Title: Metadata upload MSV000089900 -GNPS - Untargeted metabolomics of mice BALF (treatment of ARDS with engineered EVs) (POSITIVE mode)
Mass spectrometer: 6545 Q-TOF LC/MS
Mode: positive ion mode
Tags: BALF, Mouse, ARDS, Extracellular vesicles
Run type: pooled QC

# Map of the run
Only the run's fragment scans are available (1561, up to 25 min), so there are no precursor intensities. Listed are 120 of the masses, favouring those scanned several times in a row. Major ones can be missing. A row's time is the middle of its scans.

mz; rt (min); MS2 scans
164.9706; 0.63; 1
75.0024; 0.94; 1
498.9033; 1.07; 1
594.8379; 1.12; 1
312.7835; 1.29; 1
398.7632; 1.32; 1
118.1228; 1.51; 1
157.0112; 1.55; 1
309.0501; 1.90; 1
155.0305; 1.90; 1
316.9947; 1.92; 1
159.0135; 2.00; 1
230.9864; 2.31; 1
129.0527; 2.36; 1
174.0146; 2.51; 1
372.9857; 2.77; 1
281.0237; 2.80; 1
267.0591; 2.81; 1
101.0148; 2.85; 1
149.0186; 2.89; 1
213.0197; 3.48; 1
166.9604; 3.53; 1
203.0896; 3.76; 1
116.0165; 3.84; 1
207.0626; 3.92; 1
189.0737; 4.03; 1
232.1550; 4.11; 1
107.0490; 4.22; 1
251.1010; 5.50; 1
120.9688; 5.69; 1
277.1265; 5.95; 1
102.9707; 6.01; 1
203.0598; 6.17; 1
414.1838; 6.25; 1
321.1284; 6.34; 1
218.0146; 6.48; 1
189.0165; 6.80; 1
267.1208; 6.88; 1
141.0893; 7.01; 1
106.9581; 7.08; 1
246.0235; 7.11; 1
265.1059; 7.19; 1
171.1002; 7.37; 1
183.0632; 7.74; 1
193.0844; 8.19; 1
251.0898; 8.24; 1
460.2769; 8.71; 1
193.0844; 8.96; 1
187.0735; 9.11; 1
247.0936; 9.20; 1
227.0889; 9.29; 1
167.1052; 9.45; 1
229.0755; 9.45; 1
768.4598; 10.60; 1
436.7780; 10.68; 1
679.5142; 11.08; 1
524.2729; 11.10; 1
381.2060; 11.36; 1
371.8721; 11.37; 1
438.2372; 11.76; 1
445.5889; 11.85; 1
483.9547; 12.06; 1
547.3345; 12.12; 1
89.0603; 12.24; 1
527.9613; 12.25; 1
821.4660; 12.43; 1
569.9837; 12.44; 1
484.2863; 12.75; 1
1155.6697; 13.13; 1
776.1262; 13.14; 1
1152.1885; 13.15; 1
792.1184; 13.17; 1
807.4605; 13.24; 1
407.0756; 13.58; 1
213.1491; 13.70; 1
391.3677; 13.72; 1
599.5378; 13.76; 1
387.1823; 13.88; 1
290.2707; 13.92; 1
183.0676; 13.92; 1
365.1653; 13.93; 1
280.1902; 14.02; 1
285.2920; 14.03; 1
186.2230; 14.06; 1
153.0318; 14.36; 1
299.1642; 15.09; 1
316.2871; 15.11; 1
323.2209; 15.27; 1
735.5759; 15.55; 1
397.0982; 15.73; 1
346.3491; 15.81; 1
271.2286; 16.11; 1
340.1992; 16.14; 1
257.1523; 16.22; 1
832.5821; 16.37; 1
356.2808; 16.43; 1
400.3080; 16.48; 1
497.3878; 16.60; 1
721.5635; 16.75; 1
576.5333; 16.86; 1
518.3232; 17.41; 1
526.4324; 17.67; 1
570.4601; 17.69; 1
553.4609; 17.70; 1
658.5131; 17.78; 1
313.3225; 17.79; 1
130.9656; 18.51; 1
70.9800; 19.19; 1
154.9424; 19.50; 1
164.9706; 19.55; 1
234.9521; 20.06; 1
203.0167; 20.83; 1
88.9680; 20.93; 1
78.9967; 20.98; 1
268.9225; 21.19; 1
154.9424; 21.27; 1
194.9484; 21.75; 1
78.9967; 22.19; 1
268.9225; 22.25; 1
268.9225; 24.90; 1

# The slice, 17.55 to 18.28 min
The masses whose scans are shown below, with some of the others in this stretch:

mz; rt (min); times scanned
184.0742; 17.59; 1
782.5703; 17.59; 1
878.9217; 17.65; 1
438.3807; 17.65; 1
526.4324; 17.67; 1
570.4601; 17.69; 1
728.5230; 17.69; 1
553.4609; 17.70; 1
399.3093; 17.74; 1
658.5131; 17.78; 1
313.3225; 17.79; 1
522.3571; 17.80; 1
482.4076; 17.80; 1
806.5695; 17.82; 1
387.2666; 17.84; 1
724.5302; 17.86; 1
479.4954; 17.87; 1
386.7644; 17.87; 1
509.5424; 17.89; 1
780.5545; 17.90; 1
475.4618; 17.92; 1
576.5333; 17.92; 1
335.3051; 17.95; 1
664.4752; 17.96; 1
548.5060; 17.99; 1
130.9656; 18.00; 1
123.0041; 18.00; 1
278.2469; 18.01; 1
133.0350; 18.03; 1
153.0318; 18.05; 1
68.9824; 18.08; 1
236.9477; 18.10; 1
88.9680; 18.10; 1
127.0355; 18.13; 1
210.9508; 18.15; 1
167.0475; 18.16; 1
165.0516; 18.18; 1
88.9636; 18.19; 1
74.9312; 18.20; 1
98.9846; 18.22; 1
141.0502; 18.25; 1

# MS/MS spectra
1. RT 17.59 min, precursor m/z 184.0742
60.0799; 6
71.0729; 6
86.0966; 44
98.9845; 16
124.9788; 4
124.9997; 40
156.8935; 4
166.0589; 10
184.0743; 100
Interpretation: Composition C5H15NO4P+; not identified further.
Peak formulas, by exact mass:
- 60.0799 C3H10N+
- 86.0966 C5H12N+
- 98.9845 H4O4P+
- 124.9997 C2H6O4P+
- 184.0743 precursor

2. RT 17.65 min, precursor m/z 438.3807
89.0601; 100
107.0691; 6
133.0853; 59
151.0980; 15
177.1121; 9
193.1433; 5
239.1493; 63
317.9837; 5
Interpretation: Ion C23H52NO6+, likely [M+NH4]+ of C23H48O6; structure open.
Peak formulas, by exact mass:
- 151.0980 C6H15O4+
- 193.1433 C9H21O4+
- 239.1493 C10H23O6+
Possible structures for C23H48O6 [M+NH4]+ (probability):
- 0.22 2-[2-[2-[2-(2-tridecoxyethoxy)ethoxy]ethoxy]ethoxy]ethanol, CCCCCCCCCCCCCOCCOCCOCCOCCOCCO
- 0.05 CCCCCCCCCCCC(C)OCCOCCOCCOCCOCCO (in silico)
- 0.73 other

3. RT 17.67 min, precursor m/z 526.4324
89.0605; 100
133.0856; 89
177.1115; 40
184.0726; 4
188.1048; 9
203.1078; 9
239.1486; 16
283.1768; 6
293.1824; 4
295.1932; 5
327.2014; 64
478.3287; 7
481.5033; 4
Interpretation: Ion C27H60NO8+, likely [M+NH4]+ of C27H56O8; structure open.
Peak formulas, by exact mass:
- 203.1078 C13H15O2+
- 239.1486 C10H23O6+
- 283.1768 C12H27O7+
- 327.2014 C14H31O8+
Possible structures for C27H56O8 [M+NH4]+ (probability):
- 0.19 CCCCCCCCCCCCCOCCOCCOCCOCCOCCOCCOCCO
- 0.10 CCCCCCCCCCCC(C)OCCOCCOCCOCCOCCOCCOCCO (in silico)
- 0.71 other

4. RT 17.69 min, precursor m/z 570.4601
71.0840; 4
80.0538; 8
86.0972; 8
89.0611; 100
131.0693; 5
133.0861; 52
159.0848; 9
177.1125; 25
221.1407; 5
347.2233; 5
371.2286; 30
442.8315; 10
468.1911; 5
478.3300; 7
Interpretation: Ion C29H64NO9+, likely [M+NH4]+ of C29H60O9; structure open.
Peak formulas, by exact mass:
- 89.0611 C4H9O2+
- 133.0861 C6H13O3+
- 177.1125 C8H17O4+
- 371.2286 C16H35O9+
Possible structures for C29H60O9 [M+NH4]+ (probability):
- 0.26 CCCCCCCCCCCC(C)OCCOCCOCCOCCOCCOCCOCCOCCO
- 0.14 CCCCCCCCCCCCCOCCOCCOCCOCCOCCOCCOCCOCCO
- 0.04 CCCCCCCCCCC(CC)OCCOCCOCCOCCOCCOCCOCCOCCO (in silico)
- 0.03 CCCCCCC(CCCCCC)OCCOCCOCCOCCOCCOCCOCCOCCO (in silico)
- 0.53 other

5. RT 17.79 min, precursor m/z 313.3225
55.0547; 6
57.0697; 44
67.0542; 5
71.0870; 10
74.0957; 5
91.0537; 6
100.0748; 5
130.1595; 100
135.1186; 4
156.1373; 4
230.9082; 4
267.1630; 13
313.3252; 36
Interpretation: Ion C19H41N2O+, likely [M+H]+ of C19H40N2O; structure open. Likely class: Organic carbonic acids and derivatives.
Peak formulas, by exact mass:
- 55.0547 C4H7+
- 57.0697 C4H9+
- 67.0542 C5H7+
- 74.0957 C4H12N+
- 91.0537 C7H7+
- 100.0748 C5H10NO+
- 130.1595 C8H20N+
- 313.3252 precursor
Possible structures for C19H40N2O [M+H]+ (probability):
- 0.28 1,1-dibutyl-3-decylurea, CCCCCCCCCCNC(=O)N(CCCC)CCCC
- 0.72 other

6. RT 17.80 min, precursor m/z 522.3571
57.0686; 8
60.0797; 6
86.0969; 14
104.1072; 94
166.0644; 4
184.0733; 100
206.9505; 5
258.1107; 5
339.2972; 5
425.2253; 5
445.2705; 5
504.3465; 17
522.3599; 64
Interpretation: Level 3: LPC 18:1 | C26H52NO7P | [M+H]+.
Peak formulas, by exact mass:
- 86.0969 C5H12N+
- 104.1072 C5H14NO+
- 184.0733 C5H15NO4P+
- 258.1107 C8H21NO6P+
- 445.2705 C23H42O6P+
- 504.3465 C26H51NO6P+
- 522.3599 precursor

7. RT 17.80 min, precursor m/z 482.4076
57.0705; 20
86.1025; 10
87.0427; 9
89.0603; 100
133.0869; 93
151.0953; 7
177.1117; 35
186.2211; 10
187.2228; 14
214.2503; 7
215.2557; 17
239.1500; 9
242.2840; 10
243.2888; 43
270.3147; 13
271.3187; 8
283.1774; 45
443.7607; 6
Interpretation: Ion C25H56NO7+, likely [M+NH4]+ of C25H52O7; structure open. Likely class: Organooxygen compounds.
Peak formulas, by exact mass:
- 57.0705 C4H9+
- 186.2211 C12H28N+
- 239.1500 C10H23O6+
- 242.2840 C16H36N+
- 270.3147 C18H40N+
- 283.1774 C12H27O7+
Possible structures for C25H52O7 [M+NH4]+ (probability):
- 0.50 CCCCCCCCCCCCCOCCOCCOCCOCCOCCOCCO
- 0.50 other

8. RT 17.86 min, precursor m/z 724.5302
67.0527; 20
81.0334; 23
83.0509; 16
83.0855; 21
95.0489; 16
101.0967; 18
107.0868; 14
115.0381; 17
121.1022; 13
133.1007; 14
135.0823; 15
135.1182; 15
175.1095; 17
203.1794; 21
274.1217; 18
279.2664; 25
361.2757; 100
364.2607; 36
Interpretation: Composition C41H75NO7P+; not identified further.
Peak formulas, by exact mass:
- 81.0334 C5H5O+
- 83.0855 C6H11+
- 95.0489 C6H7O+
- 101.0967 C6H13O+
- 107.0868 C8H11+
- 115.0381 C5H7O3+
- 121.1022 C9H13+
- 133.1007 C10H13+
- 135.1182 C10H15+
- 203.1794 C15H23+
- 361.2757 C23H37O3+
- 364.2607 C18H39NO4P+

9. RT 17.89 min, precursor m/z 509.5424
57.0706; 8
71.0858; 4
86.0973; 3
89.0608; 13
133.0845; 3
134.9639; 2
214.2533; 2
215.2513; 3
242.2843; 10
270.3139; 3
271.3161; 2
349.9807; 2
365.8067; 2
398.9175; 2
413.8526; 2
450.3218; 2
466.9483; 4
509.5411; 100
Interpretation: Formula: undetermined. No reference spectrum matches.

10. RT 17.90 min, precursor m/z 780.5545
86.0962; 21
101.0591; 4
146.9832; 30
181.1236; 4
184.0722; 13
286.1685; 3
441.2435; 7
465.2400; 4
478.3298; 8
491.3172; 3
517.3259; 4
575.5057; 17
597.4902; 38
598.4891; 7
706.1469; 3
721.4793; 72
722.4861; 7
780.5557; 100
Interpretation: Ion C42H80NNaO8P+, likely [M+Na]+ of C42H80NO8P; structure open.
Peak formulas, by exact mass:
- 86.0962 C5H12N+
- 101.0591 C5H9O2+
- 146.9832 C2H5NaO4P+
- 181.1236 C11H17O2+
- 441.2435 C23H38O6P+
- 465.2400 C23H39NaO6P+
- 491.3172 C25H48O7P+
- 517.3259 C25H51NaO7P+
- 721.4793 C39H71NaO8P+
- 722.4861 C39H72NaO8P+•
- 780.5557 precursor

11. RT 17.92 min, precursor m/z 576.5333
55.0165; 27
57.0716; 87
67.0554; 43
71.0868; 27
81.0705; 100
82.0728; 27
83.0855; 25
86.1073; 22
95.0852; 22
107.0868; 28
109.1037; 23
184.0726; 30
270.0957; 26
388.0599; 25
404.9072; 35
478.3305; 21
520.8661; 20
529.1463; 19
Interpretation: Formula: undetermined. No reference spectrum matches.

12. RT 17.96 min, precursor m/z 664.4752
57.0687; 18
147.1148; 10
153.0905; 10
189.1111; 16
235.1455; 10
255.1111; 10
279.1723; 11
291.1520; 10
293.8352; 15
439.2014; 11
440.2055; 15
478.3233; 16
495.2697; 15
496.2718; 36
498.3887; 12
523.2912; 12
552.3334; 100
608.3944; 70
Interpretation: Formula: undetermined. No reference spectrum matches.

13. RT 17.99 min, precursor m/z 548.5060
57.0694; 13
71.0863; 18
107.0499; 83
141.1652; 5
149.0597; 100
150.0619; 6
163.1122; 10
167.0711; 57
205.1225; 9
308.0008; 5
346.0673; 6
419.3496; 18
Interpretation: Likely Irganox 1076, CCCCCCCCCCCCCCCCCCOC(=O)CCc1cc(C(C)(C)C)c(O)c(C(C)(C)C)c1 or a close isomer (C35H62O3, [M+NH4]+).
Peak formulas, by exact mass:
- 57.0694 C4H9+
- 71.0863 C5H11+
- 107.0499 C7H7O+
- 141.1652 C10H21+
- 149.0597 C9H9O2+
- 163.1122 C11H15O+
- 167.0711 C9H11O3+
- 205.1225 C13H17O2+

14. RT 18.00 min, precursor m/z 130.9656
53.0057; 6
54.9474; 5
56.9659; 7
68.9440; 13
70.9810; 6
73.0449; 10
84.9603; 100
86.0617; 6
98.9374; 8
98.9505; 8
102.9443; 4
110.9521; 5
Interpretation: Likely inorganic or metal-containing ion.

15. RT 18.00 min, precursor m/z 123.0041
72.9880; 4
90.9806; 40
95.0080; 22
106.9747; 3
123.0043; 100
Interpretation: Likely inorganic or metal-containing ion. A better scan would help confirm this.

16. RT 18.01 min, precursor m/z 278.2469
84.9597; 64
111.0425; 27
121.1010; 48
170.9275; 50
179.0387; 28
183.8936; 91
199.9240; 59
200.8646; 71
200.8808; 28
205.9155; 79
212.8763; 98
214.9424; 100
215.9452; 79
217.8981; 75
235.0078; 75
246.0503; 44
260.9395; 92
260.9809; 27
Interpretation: Tentative composition C16H33NNaO+. This ion alone may not settle the call. Much of the strong signal is not assigned to this ion.

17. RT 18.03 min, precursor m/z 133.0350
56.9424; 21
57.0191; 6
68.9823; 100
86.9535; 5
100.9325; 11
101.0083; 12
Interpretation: Reads as magnesium adduct ion (MgC3H9O4+).

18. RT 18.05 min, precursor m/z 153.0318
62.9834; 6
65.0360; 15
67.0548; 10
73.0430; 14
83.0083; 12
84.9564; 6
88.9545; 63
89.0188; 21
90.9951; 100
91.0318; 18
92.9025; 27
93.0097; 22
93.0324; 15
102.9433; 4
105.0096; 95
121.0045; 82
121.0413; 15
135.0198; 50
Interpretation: Tentative composition C4H10O4P+.
Peak formulas, by exact mass:
- 121.0045 C3H6O3P+
- 135.0198 C4H8O3P+

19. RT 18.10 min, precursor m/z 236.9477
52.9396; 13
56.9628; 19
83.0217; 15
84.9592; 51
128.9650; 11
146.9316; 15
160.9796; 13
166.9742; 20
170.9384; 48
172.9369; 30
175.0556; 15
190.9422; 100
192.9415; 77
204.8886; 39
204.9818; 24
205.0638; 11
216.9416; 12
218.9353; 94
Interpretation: Ion C6H3Cl2N2O4+, likely [M+H]+ of C6H2Cl2N2O4; structure open. Much of the strong signal is not assigned to this ion.

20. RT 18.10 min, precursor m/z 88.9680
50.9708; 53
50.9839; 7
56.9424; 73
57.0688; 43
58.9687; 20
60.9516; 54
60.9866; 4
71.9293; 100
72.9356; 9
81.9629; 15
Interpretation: Likely inorganic or metal-containing ion. A better scan would help confirm this.

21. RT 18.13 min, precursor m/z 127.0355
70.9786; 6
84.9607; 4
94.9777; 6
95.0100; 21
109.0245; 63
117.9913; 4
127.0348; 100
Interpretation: Losses from the precursor: H2O to 109.0245, CH4O to 95.0100. Formula: undetermined. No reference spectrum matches.

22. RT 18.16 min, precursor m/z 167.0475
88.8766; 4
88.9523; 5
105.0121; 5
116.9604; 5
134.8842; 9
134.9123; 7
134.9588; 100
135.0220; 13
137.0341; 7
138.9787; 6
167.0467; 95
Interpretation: Reads as calcium adduct ion (CaC4H12N2ONa+).

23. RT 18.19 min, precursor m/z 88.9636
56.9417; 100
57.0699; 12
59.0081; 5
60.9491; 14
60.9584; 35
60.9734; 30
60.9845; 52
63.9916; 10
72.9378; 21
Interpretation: Likely inorganic or metal-containing ion.

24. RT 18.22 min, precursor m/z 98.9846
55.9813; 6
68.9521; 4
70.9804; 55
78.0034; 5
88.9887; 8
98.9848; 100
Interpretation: Likely inorganic or metal-containing ion.

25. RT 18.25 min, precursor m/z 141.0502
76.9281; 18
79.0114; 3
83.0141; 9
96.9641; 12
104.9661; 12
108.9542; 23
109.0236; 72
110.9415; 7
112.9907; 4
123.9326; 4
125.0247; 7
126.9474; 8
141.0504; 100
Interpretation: Losses from the precursor: CH4O to 109.0236. Formula: undetermined. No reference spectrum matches.

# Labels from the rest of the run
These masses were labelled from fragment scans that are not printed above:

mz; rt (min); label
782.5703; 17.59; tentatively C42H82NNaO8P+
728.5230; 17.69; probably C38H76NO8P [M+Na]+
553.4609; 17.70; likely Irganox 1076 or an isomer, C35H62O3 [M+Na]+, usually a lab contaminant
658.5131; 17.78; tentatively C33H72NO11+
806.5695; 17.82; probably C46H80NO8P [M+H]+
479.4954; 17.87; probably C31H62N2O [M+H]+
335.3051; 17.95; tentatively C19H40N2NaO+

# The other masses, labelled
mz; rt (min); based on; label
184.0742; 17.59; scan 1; C5H15NO4P+
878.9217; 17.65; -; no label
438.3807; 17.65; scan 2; probably C23H48O6 [M+NH4]+
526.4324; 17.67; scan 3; probably C27H56O8 [M+NH4]+
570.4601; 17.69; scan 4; probably C29H60O9 [M+NH4]+
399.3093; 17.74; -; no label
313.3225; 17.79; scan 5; probably C19H40N2O [M+H]+
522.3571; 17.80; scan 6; LPC 18:1, C26H52NO7P [M+H]+
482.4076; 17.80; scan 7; probably C25H52O7 [M+NH4]+
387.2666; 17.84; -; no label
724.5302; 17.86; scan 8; C41H75NO7P+
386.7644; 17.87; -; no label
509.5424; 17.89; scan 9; no label
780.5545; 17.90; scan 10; probably C42H80NO8P [M+Na]+
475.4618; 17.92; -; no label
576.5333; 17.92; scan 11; no label
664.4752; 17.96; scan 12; no label
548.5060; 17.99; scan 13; likely Irganox 1076 or an isomer, C35H62O3 [M+NH4]+, usually a lab contaminant
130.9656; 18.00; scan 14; probably an inorganic or metal-containing ion
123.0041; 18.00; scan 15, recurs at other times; probably an inorganic or metal-containing ion (perhaps background, or a peak's tail)
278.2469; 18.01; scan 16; tentatively C16H33NNaO+ (the spectrum may be mixed)
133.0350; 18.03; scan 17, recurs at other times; probably a magnesium adduct ion (perhaps background, or a peak's tail)
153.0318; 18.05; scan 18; tentatively C4H10O4P+
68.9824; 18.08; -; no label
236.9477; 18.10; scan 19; probably C6H2Cl2N2O4 [M+H]+ (the spectrum may be mixed)
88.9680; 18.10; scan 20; probably an inorganic or metal-containing ion
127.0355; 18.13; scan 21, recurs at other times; no label (perhaps background, or a peak's tail)
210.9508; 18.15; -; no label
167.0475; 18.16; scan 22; probably a calcium adduct ion
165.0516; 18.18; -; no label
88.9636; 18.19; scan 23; probably an inorganic or metal-containing ion
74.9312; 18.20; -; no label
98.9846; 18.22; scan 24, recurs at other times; probably an inorganic or metal-containing ion (perhaps background, or a peak's tail)
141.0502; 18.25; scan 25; no label